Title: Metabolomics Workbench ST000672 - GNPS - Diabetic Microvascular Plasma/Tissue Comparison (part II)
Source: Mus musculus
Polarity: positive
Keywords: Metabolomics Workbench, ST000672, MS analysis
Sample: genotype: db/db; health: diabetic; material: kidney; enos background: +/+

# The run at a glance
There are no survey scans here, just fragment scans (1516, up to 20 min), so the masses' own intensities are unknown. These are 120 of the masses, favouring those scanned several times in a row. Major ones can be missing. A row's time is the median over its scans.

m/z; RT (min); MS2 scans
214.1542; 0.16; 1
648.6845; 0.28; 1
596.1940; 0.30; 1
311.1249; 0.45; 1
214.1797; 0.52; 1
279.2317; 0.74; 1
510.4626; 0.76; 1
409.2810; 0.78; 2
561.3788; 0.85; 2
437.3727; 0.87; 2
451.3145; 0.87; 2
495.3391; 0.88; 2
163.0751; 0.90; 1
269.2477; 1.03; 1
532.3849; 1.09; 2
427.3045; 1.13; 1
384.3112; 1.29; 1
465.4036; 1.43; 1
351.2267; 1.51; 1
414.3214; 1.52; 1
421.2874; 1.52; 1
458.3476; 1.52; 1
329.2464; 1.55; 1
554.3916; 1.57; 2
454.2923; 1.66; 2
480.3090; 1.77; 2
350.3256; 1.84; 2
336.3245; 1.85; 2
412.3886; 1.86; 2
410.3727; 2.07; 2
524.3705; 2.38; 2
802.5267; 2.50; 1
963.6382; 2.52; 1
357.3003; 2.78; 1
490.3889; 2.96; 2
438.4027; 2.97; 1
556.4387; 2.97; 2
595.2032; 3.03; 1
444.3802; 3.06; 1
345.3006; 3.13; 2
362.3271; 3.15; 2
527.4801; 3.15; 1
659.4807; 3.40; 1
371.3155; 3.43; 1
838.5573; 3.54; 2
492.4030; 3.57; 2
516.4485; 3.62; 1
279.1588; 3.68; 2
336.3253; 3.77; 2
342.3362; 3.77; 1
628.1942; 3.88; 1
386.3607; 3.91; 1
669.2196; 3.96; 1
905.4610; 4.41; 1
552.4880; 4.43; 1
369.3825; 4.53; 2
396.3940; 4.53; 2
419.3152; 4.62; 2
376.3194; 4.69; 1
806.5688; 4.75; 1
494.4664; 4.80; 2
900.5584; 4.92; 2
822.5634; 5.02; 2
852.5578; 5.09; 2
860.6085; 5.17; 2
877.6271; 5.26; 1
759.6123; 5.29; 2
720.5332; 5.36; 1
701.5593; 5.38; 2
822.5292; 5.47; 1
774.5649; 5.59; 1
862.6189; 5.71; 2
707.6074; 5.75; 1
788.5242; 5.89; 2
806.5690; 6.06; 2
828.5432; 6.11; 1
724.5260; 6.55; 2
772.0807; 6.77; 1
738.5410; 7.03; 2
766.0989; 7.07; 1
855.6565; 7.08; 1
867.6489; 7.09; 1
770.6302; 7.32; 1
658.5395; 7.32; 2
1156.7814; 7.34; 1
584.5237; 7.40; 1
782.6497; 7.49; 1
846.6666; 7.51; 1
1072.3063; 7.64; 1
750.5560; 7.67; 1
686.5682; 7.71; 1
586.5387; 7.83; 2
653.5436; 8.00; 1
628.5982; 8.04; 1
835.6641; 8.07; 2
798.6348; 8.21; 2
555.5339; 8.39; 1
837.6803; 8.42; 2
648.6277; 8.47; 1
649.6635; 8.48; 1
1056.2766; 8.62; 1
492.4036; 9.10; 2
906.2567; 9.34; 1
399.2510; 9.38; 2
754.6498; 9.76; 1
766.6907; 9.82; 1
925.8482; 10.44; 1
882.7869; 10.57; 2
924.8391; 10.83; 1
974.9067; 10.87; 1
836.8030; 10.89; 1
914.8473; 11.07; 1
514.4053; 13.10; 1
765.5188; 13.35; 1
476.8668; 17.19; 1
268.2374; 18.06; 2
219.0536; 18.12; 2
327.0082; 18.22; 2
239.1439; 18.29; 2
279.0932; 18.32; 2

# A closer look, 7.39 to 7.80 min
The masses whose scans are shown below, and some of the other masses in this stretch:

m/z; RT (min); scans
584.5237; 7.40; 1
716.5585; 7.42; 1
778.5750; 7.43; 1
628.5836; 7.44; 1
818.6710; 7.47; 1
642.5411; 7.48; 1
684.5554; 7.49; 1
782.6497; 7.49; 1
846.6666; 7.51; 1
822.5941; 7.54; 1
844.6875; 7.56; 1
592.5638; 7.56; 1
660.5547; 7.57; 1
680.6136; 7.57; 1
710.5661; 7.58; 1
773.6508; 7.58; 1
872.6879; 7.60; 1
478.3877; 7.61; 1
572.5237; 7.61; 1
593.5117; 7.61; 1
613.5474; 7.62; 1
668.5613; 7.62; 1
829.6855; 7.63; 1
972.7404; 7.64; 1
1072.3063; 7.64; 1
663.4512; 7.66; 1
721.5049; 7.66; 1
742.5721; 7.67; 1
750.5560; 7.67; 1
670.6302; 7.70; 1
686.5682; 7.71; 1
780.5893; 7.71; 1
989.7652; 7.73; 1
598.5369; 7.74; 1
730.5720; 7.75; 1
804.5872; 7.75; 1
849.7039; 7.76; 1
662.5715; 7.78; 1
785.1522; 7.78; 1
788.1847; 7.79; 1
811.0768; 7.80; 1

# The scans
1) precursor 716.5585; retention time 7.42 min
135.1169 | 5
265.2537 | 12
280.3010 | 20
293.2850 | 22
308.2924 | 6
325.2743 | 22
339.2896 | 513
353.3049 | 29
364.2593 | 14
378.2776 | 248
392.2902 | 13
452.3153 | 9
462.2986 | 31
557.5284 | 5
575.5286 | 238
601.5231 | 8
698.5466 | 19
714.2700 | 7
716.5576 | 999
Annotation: Composition C40H79NO7P+; not identified further. Class: Glycerophospholipids.
Fragment ions:
- 293.2850 C20H37O+
- 325.2743 C20H37O3+
- 339.2896 C21H39O3+
- 353.3049 C22H41O3+
- 378.2776 C19H41NO4P+
- 462.2986 C23H45NO6P+
- 716.5576 C40H79NO7P+ (precursor)

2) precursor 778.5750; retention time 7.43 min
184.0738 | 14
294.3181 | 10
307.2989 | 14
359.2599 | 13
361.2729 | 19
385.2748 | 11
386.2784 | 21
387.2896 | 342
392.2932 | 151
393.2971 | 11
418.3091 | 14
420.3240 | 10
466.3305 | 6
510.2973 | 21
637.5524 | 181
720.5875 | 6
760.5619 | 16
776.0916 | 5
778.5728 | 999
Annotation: Ion C45H81NO7P+, likely [M+H]+ of C45H80NO7P; structure open. Class: Glycerophospholipids.
Fragment ions:
- 184.0738 C5H15NO4P+
- 307.2989 C21H39O+
- 361.2729 C23H37O3+
- 387.2896 C25H39O3+
- 392.2932 C20H43NO4P+
- 510.2973 C27H45NO6P+
- 760.5619 C45H79NO6P+ (loss of H2O)
- 778.5728 C45H81NO7P+ (precursor)

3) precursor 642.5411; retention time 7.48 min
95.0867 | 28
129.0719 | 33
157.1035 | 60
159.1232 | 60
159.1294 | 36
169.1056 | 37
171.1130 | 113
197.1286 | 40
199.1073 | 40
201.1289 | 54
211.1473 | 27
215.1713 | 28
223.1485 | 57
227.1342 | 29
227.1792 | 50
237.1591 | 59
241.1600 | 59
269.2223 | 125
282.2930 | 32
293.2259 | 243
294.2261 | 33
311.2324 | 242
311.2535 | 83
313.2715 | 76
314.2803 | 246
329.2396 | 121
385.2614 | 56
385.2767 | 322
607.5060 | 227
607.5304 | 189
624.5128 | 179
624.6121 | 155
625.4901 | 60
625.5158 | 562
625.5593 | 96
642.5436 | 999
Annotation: Mass differences fit NH3 to 625.5158, H2O + NH3 to 607.5060. No confident formula. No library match.

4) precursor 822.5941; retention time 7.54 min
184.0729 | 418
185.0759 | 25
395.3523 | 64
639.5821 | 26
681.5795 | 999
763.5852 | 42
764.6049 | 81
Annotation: Composition C47H85NO8P+; not identified further.

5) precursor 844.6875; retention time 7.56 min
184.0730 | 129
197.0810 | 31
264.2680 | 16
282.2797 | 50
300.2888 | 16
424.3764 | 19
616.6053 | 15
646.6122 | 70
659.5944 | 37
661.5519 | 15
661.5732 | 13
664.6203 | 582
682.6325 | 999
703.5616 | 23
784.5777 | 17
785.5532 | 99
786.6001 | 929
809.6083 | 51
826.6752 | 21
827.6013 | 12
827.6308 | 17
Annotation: Ion C48H94NO10+, likely [M+H]+ of C48H93NO10; structure open.
Fragment ions:
- 282.2797 C18H36NO+
- 646.6122 C42H80NO3+
- 664.6203 C46H80O2+•
- 682.6325 C42H84NO5+

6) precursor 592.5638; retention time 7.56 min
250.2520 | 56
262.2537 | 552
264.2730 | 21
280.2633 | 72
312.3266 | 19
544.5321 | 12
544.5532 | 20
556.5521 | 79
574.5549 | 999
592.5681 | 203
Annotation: Tentatively the lipid Cer 38:2;O2 (C38H73NO3, [M+H]+).
Fragment ions:
- 262.2537 C18H32N+
- 280.2633 C18H34NO+
- 574.5549 C38H72NO2+ (loss of H2O)
- 592.5681 C38H74NO3+ (precursor)

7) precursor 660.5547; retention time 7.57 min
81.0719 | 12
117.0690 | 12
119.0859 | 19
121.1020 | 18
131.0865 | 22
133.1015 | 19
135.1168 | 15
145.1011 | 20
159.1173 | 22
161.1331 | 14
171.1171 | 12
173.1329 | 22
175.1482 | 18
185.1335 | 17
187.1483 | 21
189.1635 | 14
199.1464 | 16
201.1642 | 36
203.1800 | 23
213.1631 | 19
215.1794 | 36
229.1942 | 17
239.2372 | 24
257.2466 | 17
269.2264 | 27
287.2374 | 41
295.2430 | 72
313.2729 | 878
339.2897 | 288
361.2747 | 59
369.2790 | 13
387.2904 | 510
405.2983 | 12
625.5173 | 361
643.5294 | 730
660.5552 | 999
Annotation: Level 3: DG 16:0_22:5 | C41H70O5 | [M+NH4]+.
Fragment ions:
- 201.1642 C15H21+
- 215.1794 C16H23+
- 287.2374 C20H31O+
- 295.2430 C22H31+
- 313.2729 C19H37O3+
- 339.2897 C21H39O3+
- 361.2747 C23H37O3+
- 387.2904 C25H39O3+
- 625.5173 C41H69O4+ (loss of H2O + NH3)
- 643.5294 C41H71O5+ (loss of NH3)
- 660.5552 C41H74NO5+ (precursor)

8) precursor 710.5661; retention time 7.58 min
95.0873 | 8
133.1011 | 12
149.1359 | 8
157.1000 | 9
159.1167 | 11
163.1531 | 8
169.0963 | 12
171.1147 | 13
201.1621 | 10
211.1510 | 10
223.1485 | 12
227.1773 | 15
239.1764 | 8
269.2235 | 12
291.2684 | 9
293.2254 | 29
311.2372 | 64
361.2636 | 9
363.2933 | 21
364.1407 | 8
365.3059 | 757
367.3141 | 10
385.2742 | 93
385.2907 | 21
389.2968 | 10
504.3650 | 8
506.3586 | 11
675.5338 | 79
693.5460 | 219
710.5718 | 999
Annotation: Tentative composition C45H76NO5+.
Fragment ions:
- 311.2372 C22H31O+
- 365.3059 C23H41O3+
- 385.2742 C25H37O3+
- 675.5338 C45H71O4+ (loss of H2O + NH3)
- 693.5460 C45H73O5+ (loss of NH3)
- 710.5718 C45H76NO5+ (precursor)

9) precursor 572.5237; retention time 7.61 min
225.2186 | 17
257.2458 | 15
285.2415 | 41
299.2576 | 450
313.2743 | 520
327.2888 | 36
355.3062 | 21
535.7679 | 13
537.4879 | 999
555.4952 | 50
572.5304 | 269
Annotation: Fragments are those of a diacylglycerol. Mass fits DG 15:0_16:0, C34H66O5, as [M+NH4]+.
Fragment ions:
- 285.2415 C17H33O3+
- 299.2576 C18H35O3+
- 313.2743 C19H37O3+
- 537.4879 C34H65O4+ (loss of H2O + NH3)
- 572.5304 C34H70NO5+ (precursor)

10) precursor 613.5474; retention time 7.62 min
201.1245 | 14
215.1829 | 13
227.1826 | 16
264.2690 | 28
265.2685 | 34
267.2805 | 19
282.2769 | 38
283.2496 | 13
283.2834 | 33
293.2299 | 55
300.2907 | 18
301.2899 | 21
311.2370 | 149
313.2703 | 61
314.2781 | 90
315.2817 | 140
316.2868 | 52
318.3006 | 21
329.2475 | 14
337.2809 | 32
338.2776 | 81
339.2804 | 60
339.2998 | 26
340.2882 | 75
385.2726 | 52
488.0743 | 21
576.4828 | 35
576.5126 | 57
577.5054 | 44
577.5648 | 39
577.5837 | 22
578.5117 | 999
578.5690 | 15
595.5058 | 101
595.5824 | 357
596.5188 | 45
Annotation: Tentative composition C36H73N2O5+. Another ion of the same compound would help confirm this.

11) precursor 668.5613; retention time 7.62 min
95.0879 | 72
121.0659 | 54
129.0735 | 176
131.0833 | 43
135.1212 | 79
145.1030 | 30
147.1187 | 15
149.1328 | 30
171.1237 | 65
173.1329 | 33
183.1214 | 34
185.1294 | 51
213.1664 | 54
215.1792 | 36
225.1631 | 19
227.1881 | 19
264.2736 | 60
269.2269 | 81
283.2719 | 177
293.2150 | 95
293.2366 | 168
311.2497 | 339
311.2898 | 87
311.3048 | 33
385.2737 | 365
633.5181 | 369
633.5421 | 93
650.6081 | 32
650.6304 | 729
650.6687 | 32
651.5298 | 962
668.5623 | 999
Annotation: By mass alone: 171.1237 C7H15N4O+, 121.0659 C8H9O+. No confident formula. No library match.

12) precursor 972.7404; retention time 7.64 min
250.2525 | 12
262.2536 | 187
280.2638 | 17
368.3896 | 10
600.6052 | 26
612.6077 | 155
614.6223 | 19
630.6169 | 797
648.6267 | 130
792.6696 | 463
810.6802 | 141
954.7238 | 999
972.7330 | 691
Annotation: Tentatively the lipid Hex2Cer 42:2;O2 (C54H101NO13, [M+H]+).
Fragment ions:
- 262.2536 C18H32N+
- 612.6077 C42H78NO+
- 630.6169 C42H80NO2+
- 648.6267 C42H82NO3+
- 810.6802 C48H92NO8+
- 954.7238 C54H100NO12+ (loss of H2O)
- 972.7330 C54H102NO13+ (precursor)

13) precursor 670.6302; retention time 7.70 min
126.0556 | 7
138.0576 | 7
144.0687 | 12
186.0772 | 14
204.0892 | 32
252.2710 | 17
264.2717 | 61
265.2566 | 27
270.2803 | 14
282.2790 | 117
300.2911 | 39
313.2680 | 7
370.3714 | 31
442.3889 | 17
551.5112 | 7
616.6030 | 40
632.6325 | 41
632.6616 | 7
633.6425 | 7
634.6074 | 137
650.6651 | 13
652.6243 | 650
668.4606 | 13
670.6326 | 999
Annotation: Mass differences fit H2O to 652.6243. Ranked ion formulas (unconfirmed): C41H84NO5+ 0.31. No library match.

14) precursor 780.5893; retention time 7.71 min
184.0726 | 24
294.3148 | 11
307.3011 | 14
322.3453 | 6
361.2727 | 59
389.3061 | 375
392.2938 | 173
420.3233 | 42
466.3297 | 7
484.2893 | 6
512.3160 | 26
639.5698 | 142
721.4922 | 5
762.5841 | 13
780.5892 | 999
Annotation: Composition C45H83NO7P+; not identified further. Class: Glycerophospholipids.
Fragment ions:
- 361.2727 C23H37O3+
- 389.3061 C25H41O3+
- 420.3233 C22H47NO4P+
- 512.3160 C27H47NO6P+
- 639.5698 C43H75O3+
- 780.5892 C45H83NO7P+ (precursor)

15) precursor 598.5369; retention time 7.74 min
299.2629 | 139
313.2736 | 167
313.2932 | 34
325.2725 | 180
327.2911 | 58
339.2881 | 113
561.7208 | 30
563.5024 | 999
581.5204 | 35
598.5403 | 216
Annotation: Ion C36H72NO5+, likely [M+NH4]+ of C36H68O5; structure open. Class: Glycerolipids.
Fragment ions:
- 299.2629 C21H33N+•
- 313.2736 C19H37O3+
- 327.2911 C20H39O3+
- 563.5024 C36H67O4+ (loss of H2O + NH3)
- 598.5403 C36H72NO5+ (precursor)

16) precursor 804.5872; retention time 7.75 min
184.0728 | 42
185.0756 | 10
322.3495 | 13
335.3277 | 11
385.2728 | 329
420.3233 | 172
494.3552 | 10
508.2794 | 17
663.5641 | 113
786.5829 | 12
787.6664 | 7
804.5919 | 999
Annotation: Composition C47H83NO7P+; not identified further.
Fragment ions:
- 184.0728 C5H15NO4P+
- 420.3233 C22H47NO4P+
- 804.5919 C47H83NO7P+ (precursor)

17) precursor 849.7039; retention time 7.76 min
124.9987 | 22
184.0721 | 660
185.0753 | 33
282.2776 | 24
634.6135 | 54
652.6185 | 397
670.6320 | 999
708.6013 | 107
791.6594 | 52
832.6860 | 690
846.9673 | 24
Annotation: Lipid PC 39:0 (C47H94NO8P, [M+NH4]+); chains and positions are not fixed.
Fragment ions:
- 634.6135 C41H80NO3+
- 791.6594 C45H92O8P+ (loss of C2H6N2)
- 832.6860 C47H95NO8P+ (loss of NH3)

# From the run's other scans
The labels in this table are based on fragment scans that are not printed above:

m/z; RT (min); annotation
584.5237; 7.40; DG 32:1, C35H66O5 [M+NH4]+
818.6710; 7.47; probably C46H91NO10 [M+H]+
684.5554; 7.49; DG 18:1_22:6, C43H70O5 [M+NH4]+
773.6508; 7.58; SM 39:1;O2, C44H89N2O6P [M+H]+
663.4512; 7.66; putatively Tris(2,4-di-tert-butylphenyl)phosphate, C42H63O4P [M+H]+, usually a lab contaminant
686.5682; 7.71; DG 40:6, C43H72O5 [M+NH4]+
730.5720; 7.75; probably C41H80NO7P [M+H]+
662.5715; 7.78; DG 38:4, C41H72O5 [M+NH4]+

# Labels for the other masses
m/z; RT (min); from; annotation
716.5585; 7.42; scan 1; C40H79NO7P+
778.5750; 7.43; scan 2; probably C45H80NO7P [M+H]+
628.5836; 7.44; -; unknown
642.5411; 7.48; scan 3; unknown
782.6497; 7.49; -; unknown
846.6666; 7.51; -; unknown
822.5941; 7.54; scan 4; probably C47H85NO8P+
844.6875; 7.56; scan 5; probably C48H93NO10 [M+H]+
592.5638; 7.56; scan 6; tentatively Cer 38:2;O2, C38H73NO3 [M+H]+
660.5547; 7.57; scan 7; DG 16:0_22:5, C41H70O5 [M+NH4]+
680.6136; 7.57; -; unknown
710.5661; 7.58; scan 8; tentatively C45H76NO5+
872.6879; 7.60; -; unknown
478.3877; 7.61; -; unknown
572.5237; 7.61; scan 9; DG 15:0_16:0, C34H66O5 [M+NH4]+
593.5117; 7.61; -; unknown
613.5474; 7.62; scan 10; tentatively C36H73N2O5+
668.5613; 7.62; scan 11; unknown
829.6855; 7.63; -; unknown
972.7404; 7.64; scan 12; tentatively Hex2Cer 42:2;O2, C54H101NO13 [M+H]+
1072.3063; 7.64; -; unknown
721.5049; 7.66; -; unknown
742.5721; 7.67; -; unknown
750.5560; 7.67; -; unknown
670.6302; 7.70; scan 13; unknown
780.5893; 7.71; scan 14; C45H83NO7P+
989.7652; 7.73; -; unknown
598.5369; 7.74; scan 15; probably C36H68O5 [M+NH4]+
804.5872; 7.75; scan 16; C47H83NO7P+
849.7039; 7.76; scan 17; PC 39:0, C47H94NO8P [M+NH4]+
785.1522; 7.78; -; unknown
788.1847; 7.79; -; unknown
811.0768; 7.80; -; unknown